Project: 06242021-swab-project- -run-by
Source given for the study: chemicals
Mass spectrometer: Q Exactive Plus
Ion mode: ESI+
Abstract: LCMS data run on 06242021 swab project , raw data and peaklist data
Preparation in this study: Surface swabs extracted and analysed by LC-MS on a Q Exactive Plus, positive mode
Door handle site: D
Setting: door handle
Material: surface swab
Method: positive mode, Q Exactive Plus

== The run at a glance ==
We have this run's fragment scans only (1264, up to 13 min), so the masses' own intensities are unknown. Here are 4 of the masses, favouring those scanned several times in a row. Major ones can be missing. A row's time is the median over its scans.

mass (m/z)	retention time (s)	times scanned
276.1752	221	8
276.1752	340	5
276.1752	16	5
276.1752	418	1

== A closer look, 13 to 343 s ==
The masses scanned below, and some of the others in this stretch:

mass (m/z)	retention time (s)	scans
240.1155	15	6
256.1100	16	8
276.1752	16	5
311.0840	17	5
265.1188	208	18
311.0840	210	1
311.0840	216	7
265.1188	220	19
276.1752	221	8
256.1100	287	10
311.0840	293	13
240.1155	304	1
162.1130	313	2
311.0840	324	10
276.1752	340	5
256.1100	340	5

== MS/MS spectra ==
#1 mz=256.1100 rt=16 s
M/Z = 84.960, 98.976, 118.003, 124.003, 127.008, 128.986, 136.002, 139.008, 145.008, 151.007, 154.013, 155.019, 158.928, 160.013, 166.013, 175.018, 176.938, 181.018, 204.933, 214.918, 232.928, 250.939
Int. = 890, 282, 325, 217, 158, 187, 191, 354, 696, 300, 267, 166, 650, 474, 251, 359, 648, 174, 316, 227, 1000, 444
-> Reads as inorganic or metal-containing ion. A better scan would help confirm this. Estimated probability 0.78.

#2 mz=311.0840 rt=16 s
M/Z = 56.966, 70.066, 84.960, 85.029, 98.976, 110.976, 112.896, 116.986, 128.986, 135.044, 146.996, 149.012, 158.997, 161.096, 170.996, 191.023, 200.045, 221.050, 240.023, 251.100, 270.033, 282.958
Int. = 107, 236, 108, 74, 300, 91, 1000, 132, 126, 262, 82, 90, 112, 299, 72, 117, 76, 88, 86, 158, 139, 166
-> Reads as calcium adduct ion (CaC10H23O6S+). Estimated probability 0.54.

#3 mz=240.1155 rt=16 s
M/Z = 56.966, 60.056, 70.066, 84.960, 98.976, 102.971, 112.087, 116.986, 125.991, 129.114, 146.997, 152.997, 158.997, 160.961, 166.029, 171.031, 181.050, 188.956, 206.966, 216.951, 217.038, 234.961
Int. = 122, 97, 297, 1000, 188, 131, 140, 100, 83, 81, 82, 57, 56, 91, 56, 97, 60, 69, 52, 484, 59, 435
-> Reads as calcium adduct ion (CaC10H20N2O2+). Estimated probability 0.56.

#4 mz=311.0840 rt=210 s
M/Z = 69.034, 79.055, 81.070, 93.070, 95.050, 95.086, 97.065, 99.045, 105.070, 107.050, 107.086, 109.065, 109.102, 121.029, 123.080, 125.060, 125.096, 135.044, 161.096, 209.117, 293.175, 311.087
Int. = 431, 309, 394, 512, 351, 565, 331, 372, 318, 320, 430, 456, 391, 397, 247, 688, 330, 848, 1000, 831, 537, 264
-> By mass alone: 125.060 C7H9O2+, 109.102 C8H13+, 109.065 C7H9O+, 105.070 C8H9+, 99.045 C5H7O2+, 95.050 C6H7O+, 93.070 C7H9+. No confident formula. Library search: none.

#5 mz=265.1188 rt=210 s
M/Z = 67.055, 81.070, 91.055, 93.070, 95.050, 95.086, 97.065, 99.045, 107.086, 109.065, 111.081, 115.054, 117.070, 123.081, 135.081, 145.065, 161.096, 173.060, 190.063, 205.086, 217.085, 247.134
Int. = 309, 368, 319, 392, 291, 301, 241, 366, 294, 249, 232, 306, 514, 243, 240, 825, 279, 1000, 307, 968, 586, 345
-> Best ion formula, uncertain: C13H17N2O4+. Estimated probability 0.60.
Peak formulas, by exact mass: 67.055 = C5H7+ (C8H10N2O4 lost); 81.070 = C6H9+ (C7H8N2O4 lost); 91.055 = C7H7+ (C6H10N2O4 lost); 93.070 = C7H9+ (C6H8N2O4 lost); 95.050 = C6H7O+ (C7H10N2O3 lost); 95.086 = C7H11+ (C6H6N2O4 lost); 97.065 = C6H9O+ (C7H8N2O3 lost); 99.045 = C5H7O2+ (C8H10N2O2 lost); 107.086 = C8H11+ (C5H6N2O4 lost); 109.065 = C7H9O+ (C6H8N2O3 lost); 111.081 = C7H11O+ (C6H6N2O3 lost); 115.054 = C9H7+ (C4H10N2O4 lost); 117.070 = C9H9+ (C4H8N2O4 lost); 123.081 = C8H11O+ (C5H6N2O3 lost); 135.081 = C9H11O+ (C4H6N2O3 lost); 145.065 = C10H9O+ (C3H8N2O3 lost); 161.096 = C11H13O+ (C2H4N2O3 lost); 173.060 = C11H9O2+ (C2H8N2O2 lost); 190.063 = C11H10O3+•; 205.086 = C12H13O3+ (CH4N2O lost)

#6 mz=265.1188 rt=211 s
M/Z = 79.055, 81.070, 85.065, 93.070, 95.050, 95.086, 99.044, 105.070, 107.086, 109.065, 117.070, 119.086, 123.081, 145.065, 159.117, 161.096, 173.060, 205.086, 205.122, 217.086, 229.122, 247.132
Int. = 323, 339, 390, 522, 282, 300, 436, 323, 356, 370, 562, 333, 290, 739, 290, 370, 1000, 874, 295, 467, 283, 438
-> Best ion formula, uncertain: C13H17N2O4+. Estimated probability 0.60.
Peak formulas, by exact mass: 79.055 = C6H7+ (C7H10N2O4 lost); 81.070 = C6H9+ (C7H8N2O4 lost); 85.065 = C5H9O+ (C8H8N2O3 lost); 93.070 = C7H9+ (C6H8N2O4 lost); 95.050 = C6H7O+ (C7H10N2O3 lost); 95.086 = C7H11+ (C6H6N2O4 lost); 99.044 = C5H7O2+ (C8H10N2O2 lost); 105.070 = C8H9+ (C5H8N2O4 lost); 107.086 = C8H11+ (C5H6N2O4 lost); 109.065 = C7H9O+ (C6H8N2O3 lost); 117.070 = C9H9+ (C4H8N2O4 lost); 119.086 = C9H11+ (C4H6N2O4 lost); 123.081 = C8H11O+ (C5H6N2O3 lost); 145.065 = C10H9O+ (C3H8N2O3 lost); 159.117 = C12H15+ (CH2N2O4 lost); 161.096 = C11H13O+ (C2H4N2O3 lost); 173.060 = C11H9O2+ (C2H8N2O2 lost); 205.086 = C12H13O3+ (CH4N2O lost)

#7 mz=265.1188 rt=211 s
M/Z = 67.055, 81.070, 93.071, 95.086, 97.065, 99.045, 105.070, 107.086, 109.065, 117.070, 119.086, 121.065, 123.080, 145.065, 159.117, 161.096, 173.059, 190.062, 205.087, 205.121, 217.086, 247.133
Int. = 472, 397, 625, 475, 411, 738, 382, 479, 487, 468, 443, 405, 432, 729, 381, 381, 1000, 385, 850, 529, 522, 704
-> Best ion formula, uncertain: C13H17N2O4+. Estimated probability 0.60.
Peak formulas, by exact mass: 67.055 = C5H7+ (C8H10N2O4 lost); 81.070 = C6H9+ (C7H8N2O4 lost); 93.071 = C7H9+ (C6H8N2O4 lost); 95.086 = C7H11+ (C6H6N2O4 lost); 97.065 = C6H9O+ (C7H8N2O3 lost); 99.045 = C5H7O2+ (C8H10N2O2 lost); 105.070 = C8H9+ (C5H8N2O4 lost); 107.086 = C8H11+ (C5H6N2O4 lost); 109.065 = C7H9O+ (C6H8N2O3 lost); 117.070 = C9H9+ (C4H8N2O4 lost); 119.086 = C9H11+ (C4H6N2O4 lost); 121.065 = C8H9O+ (C5H8N2O3 lost); 123.080 = C8H11O+ (C5H6N2O3 lost); 145.065 = C10H9O+ (C3H8N2O3 lost); 159.117 = C12H15+ (CH2N2O4 lost); 161.096 = C11H13O+ (C2H4N2O3 lost); 173.059 = C11H9O2+ (C2H8N2O2 lost); 190.062 = C11H10O3+•; 205.087 = C12H13O3+ (CH4N2O lost)

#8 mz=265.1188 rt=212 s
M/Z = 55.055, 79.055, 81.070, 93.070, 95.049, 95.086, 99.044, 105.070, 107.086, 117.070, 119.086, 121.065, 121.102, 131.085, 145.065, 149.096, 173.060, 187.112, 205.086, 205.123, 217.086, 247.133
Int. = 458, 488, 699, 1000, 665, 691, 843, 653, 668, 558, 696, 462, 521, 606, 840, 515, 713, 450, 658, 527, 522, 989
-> Best ion formula, uncertain: C13H17N2O4+. Estimated probability 0.60.
Peak formulas, by exact mass: 55.055 = C4H7+; 79.055 = C6H7+ (C7H10N2O4 lost); 81.070 = C6H9+ (C7H8N2O4 lost); 93.070 = C7H9+ (C6H8N2O4 lost); 95.049 = C6H7O+ (C7H10N2O3 lost); 95.086 = C7H11+ (C6H6N2O4 lost); 99.044 = C5H7O2+ (C8H10N2O2 lost); 105.070 = C8H9+ (C5H8N2O4 lost); 107.086 = C8H11+ (C5H6N2O4 lost); 117.070 = C9H9+ (C4H8N2O4 lost); 119.086 = C9H11+ (C4H6N2O4 lost); 121.065 = C8H9O+ (C5H8N2O3 lost); 121.102 = C9H13+ (C4H4N2O4 lost); 131.085 = C10H11+ (C3H6N2O4 lost); 145.065 = C10H9O+ (C3H8N2O3 lost); 149.096 = C10H13O+ (C3H4N2O3 lost); 173.060 = C11H9O2+ (C2H8N2O2 lost); 205.086 = C12H13O3+ (CH4N2O lost)

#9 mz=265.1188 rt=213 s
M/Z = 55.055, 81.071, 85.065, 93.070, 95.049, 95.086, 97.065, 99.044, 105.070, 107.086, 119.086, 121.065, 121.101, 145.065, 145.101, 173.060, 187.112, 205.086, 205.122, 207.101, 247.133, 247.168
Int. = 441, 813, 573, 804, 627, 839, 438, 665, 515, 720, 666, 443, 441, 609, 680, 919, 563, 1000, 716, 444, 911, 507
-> Best ion formula, uncertain: C13H17N2O4+. Estimated probability 0.60.
Peak formulas, by exact mass: 55.055 = C4H7+; 81.071 = C6H9+ (C7H8N2O4 lost); 85.065 = C5H9O+ (C8H8N2O3 lost); 93.070 = C7H9+ (C6H8N2O4 lost); 95.049 = C6H7O+ (C7H10N2O3 lost); 95.086 = C7H11+ (C6H6N2O4 lost); 97.065 = C6H9O+ (C7H8N2O3 lost); 99.044 = C5H7O2+ (C8H10N2O2 lost); 105.070 = C8H9+ (C5H8N2O4 lost); 107.086 = C8H11+ (C5H6N2O4 lost); 119.086 = C9H11+ (C4H6N2O4 lost); 121.065 = C8H9O+ (C5H8N2O3 lost); 121.101 = C9H13+ (C4H4N2O4 lost); 145.065 = C10H9O+ (C3H8N2O3 lost); 145.101 = C11H13+ (C2H4N2O4 lost); 173.060 = C11H9O2+ (C2H8N2O2 lost); 205.086 = C12H13O3+ (CH4N2O lost); 207.101 = C12H15O3+ (CH2N2O lost)

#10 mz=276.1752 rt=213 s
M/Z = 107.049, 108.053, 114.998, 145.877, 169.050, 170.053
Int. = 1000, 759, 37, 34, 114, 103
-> No confident formula. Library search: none.

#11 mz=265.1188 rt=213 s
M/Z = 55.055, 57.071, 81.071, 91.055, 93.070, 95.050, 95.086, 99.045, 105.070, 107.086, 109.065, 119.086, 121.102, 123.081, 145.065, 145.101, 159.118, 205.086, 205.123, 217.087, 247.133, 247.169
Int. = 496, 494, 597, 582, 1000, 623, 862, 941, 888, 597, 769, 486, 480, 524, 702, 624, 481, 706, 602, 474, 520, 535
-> Best ion formula, uncertain: C13H17N2O4+. Estimated probability 0.57.
Peak formulas, by exact mass: 55.055 = C4H7+; 57.071 = C4H9+; 81.071 = C6H9+ (C7H8N2O4 lost); 91.055 = C7H7+ (C6H10N2O4 lost); 93.070 = C7H9+ (C6H8N2O4 lost); 95.050 = C6H7O+ (C7H10N2O3 lost); 95.086 = C7H11+ (C6H6N2O4 lost); 99.045 = C5H7O2+ (C8H10N2O2 lost); 105.070 = C8H9+ (C5H8N2O4 lost); 107.086 = C8H11+ (C5H6N2O4 lost); 109.065 = C7H9O+ (C6H8N2O3 lost); 119.086 = C9H11+ (C4H6N2O4 lost); 121.102 = C9H13+ (C4H4N2O4 lost); 123.081 = C8H11O+ (C5H6N2O3 lost); 145.065 = C10H9O+ (C3H8N2O3 lost); 145.101 = C11H13+ (C2H4N2O4 lost); 159.118 = C12H15+ (CH2N2O4 lost); 205.086 = C12H13O3+ (CH4N2O lost)

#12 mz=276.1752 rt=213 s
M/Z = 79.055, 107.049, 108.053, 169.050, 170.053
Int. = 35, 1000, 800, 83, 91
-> No confident formula. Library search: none.

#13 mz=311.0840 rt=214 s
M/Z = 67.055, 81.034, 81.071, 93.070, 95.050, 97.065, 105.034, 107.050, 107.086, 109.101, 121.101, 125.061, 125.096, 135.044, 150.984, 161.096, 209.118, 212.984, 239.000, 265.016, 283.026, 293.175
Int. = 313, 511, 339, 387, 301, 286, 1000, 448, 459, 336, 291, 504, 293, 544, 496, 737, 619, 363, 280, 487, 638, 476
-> By mass alone: 109.101 C8H13+, 107.086 C8H11+, 107.050 C7H7O+, 93.070 C7H9+, 81.034 C5H5O+. No confident formula. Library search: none.

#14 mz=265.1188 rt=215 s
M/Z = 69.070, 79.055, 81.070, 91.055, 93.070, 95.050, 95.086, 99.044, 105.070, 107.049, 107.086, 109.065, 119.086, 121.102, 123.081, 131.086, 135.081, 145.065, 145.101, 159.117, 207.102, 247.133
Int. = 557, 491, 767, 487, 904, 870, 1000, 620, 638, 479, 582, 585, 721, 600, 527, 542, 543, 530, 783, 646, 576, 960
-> Ion C13H17N2O4+, likely [M+H]+ of C13H16N2O4; structure open. A better scan would help confirm this. Estimated probability 0.74.
Peak formulas, by exact mass: 69.070 = C5H9+ (C8H8N2O4 lost); 79.055 = C6H7+ (C7H10N2O4 lost); 81.070 = C6H9+ (C7H8N2O4 lost); 91.055 = C7H7+ (C6H10N2O4 lost); 93.070 = C7H9+ (C6H8N2O4 lost); 95.050 = C6H7O+ (C7H10N2O3 lost); 95.086 = C7H11+ (C6H6N2O4 lost); 99.044 = C5H7O2+ (C8H10N2O2 lost); 105.070 = C8H9+ (C5H8N2O4 lost); 107.049 = C7H7O+ (C6H10N2O3 lost); 107.086 = C8H11+ (C5H6N2O4 lost); 109.065 = C7H9O+ (C6H8N2O3 lost); 119.086 = C9H11+ (C4H6N2O4 lost); 121.102 = C9H13+ (C4H4N2O4 lost); 123.081 = C8H11O+ (C5H6N2O3 lost); 131.086 = C10H11+ (C3H6N2O4 lost); 135.081 = C9H11O+ (C4H6N2O3 lost); 145.065 = C10H9O+ (C3H8N2O3 lost); 145.101 = C11H13+ (C2H4N2O4 lost); 159.117 = C12H15+ (CH2N2O4 lost); 207.102 = C12H15O3+ (CH2N2O lost)

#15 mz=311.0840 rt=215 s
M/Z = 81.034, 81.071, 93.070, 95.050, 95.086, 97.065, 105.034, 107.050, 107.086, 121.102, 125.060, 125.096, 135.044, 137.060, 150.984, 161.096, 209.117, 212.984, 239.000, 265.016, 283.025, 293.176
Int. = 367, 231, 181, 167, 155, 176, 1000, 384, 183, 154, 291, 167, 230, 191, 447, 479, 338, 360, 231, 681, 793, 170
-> By mass alone: 125.060 C7H9O2+, 107.086 C8H11+, 107.050 C7H7O+, 97.065 C6H9O+, 95.086 C7H11+. No confident formula. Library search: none.

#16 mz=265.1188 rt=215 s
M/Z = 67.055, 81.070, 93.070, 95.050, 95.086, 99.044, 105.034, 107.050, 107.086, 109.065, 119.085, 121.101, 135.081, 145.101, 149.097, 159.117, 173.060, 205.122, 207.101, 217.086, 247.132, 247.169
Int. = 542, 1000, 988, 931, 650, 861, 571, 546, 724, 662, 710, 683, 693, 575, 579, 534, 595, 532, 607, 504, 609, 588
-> Ion C13H17N2O4+, likely [M+H]+ of C13H16N2O4; structure open. A better scan would help confirm this. Estimated probability 0.74.
Peak formulas, by exact mass: 67.055 = C5H7+ (C8H10N2O4 lost); 81.070 = C6H9+ (C7H8N2O4 lost); 93.070 = C7H9+ (C6H8N2O4 lost); 95.050 = C6H7O+ (C7H10N2O3 lost); 95.086 = C7H11+ (C6H6N2O4 lost); 99.044 = C5H7O2+ (C8H10N2O2 lost); 105.034 = C7H5O+ (C6H12N2O3 lost); 107.050 = C7H7O+ (C6H10N2O3 lost); 107.086 = C8H11+ (C5H6N2O4 lost); 109.065 = C7H9O+ (C6H8N2O3 lost); 119.085 = C9H11+ (C4H6N2O4 lost); 121.101 = C9H13+ (C4H4N2O4 lost); 135.081 = C9H11O+ (C4H6N2O3 lost); 145.101 = C11H13+ (C2H4N2O4 lost); 149.097 = C10H13O+ (C3H4N2O3 lost); 159.117 = C12H15+ (CH2N2O4 lost); 173.060 = C11H9O2+ (C2H8N2O2 lost)

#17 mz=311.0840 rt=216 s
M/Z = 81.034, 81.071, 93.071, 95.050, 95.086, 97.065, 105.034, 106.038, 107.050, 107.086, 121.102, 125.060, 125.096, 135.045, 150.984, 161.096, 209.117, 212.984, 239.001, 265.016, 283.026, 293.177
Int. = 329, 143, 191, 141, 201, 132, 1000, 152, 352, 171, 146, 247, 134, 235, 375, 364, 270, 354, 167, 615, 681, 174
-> By mass alone: 125.060 C7H9O2+, 107.050 C7H7O+, 95.050 C6H7O+. No confident formula. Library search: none.

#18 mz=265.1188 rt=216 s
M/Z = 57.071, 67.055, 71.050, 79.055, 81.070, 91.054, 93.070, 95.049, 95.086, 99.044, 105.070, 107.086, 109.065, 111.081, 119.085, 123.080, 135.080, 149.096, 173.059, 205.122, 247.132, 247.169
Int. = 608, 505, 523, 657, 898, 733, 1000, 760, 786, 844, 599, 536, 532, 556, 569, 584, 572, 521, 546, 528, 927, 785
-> Ion C13H17N2O4+, likely [M+H]+ of C13H16N2O4; structure open. A better scan would help confirm this. Estimated probability 0.74.
Peak formulas, by exact mass: 57.071 = C4H9+; 67.055 = C5H7+ (C8H10N2O4 lost); 71.050 = C4H7O+ (C9H10N2O3 lost); 79.055 = C6H7+ (C7H10N2O4 lost); 81.070 = C6H9+ (C7H8N2O4 lost); 91.054 = C7H7+ (C6H10N2O4 lost); 93.070 = C7H9+ (C6H8N2O4 lost); 95.049 = C6H7O+ (C7H10N2O3 lost); 95.086 = C7H11+ (C6H6N2O4 lost); 99.044 = C5H7O2+ (C8H10N2O2 lost); 105.070 = C8H9+ (C5H8N2O4 lost); 107.086 = C8H11+ (C5H6N2O4 lost); 109.065 = C7H9O+ (C6H8N2O3 lost); 111.081 = C7H11O+ (C6H6N2O3 lost); 119.085 = C9H11+ (C4H6N2O4 lost); 123.080 = C8H11O+ (C5H6N2O3 lost); 135.080 = C9H11O+ (C4H6N2O3 lost); 149.096 = C10H13O+ (C3H4N2O3 lost); 173.059 = C11H9O2+ (C2H8N2O2 lost)

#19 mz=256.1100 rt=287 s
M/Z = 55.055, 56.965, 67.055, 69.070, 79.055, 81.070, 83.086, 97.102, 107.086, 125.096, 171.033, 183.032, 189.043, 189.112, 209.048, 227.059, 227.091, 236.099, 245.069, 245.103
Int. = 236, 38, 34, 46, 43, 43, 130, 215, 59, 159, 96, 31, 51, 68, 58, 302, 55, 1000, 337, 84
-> By mass alone: 125.096 C8H13O+, 107.086 C8H11+, 97.102 C7H13+. No confident formula. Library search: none.

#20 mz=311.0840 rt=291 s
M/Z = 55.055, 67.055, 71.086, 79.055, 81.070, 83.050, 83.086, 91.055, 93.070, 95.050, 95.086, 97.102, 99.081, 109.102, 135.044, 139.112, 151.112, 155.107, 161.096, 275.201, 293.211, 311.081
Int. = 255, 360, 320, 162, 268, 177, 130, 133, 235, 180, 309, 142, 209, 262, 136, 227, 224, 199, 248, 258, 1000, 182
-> By mass alone: 109.102 C8H13+, 99.081 C6H11O+, 97.102 C7H13+, 95.086 C7H11+, 95.050 C6H7O+, 93.070 C7H9+, 91.055 C7H7+, 81.070 C6H9+, 79.055 C6H7+. No confident formula. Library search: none.

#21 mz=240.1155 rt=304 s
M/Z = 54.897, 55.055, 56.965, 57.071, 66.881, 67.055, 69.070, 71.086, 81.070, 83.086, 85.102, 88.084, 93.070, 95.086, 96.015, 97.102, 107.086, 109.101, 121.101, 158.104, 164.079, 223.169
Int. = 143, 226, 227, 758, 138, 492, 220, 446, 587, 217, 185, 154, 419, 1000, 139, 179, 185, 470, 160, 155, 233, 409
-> Best ion formula, uncertain: C13H19ClNO+. A better scan would help confirm this. Estimated probability 0.78.
Peak formulas, by exact mass: 55.055 = C4H7+ (C9H12ClNO lost); 57.071 = C4H9+ (C9H10ClNO lost); 67.055 = C5H7+ (C8H12ClNO lost); 69.070 = C5H9+ (C8H10ClNO lost); 71.086 = C5H11+ (C8H8ClNO lost); 81.070 = C6H9+ (C7H10ClNO lost); 83.086 = C6H11+ (C7H8ClNO lost); 85.102 = C6H13+ (C7H6ClNO lost); 93.070 = C7H9+ (C6H10ClNO lost); 95.086 = C7H11+ (C6H8ClNO lost); 97.102 = C7H13+ (C6H6ClNO lost); 107.086 = C8H11+ (C5H8ClNO lost); 109.101 = C8H13+ (C5H6ClNO lost); 121.101 = C9H13+ (C4H6ClNO lost)

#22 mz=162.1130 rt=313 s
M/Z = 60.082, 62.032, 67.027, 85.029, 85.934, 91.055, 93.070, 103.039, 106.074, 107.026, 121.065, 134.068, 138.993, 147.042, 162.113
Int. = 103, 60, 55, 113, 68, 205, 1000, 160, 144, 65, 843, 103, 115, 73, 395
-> Composition C7H16NO3+; not identified further.

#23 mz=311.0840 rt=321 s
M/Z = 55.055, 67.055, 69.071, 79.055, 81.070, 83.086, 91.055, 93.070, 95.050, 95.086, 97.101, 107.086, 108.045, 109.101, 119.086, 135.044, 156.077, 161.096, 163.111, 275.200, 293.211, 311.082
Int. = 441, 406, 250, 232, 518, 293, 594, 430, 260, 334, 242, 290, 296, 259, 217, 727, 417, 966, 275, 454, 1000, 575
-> By mass alone: 119.086 C9H11+, 109.101 C8H13+, 108.045 C6H6NO+, 107.086 C8H11+, 97.101 C7H13+, 95.086 C7H11+, 95.050 C6H7O+, 93.070 C7H9+, 91.055 C7H7+, 83.086 C6H11+, 81.070 C6H9+. Possible markers: 91.055 (benzyl or tropylium). No confident formula. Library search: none.

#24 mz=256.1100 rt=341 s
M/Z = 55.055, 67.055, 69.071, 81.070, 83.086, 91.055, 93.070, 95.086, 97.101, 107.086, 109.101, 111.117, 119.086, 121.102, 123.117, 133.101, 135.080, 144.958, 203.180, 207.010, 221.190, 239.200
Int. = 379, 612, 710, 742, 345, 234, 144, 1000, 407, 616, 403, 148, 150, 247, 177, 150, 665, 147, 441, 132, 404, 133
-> By mass alone: 135.080 C9H11O+, 133.101 C10H13+, 123.117 C9H15+, 121.102 C9H13+, 119.086 C9H11+, 111.117 C8H15+, 109.101 C8H13+, 107.086 C8H11+, 97.101 C7H13+, 95.086 C7H11+, 93.070 C7H9+, 91.055 C7H7+, 83.086 C6H11+, 81.070 C6H9+. Possible markers: 91.055 (benzyl or tropylium). No confident formula. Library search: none.

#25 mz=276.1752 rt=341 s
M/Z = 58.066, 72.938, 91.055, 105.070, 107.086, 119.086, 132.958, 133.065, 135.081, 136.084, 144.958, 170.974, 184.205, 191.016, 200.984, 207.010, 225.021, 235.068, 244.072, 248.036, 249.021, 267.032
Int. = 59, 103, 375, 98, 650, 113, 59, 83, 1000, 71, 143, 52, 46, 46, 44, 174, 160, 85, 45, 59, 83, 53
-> Composition C20H22N+; not identified further. A better scan would help confirm this. Some main peaks are unassigned, so the spectrum may be mixed.

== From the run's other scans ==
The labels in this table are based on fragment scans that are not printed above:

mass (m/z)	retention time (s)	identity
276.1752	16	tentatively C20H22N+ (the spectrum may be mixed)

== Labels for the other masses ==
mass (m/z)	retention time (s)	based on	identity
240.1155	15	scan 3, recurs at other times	probably a calcium adduct ion (perhaps background, or a peak's tail)
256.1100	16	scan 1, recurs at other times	probably an inorganic or metal-containing ion (perhaps background, or a peak's tail)
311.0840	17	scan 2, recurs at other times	probably a calcium adduct ion (perhaps background, or a peak's tail)
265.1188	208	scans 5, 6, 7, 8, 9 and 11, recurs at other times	tentatively C13H17N2O4+ (perhaps background, or a peak's tail)
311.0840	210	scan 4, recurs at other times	unlabelled (perhaps background, or a peak's tail)
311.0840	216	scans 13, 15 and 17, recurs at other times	unlabelled (perhaps background, or a peak's tail)
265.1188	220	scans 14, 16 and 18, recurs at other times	probably C13H16N2O4 [M+H]+ (perhaps background, or a peak's tail)
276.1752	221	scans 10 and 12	unlabelled
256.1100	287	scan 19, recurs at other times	unlabelled (perhaps background, or a peak's tail)
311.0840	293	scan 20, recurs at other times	unlabelled (perhaps background, or a peak's tail)
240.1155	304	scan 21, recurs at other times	tentatively C13H19ClNO+ (perhaps background, or a peak's tail)
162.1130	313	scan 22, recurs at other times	probably C7H16NO3+ (perhaps background, or a peak's tail)
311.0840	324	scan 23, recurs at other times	unlabelled (perhaps background, or a peak's tail)
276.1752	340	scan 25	probably C20H22N+ (the spectrum may be mixed)
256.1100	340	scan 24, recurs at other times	unlabelled (perhaps background, or a peak's tail)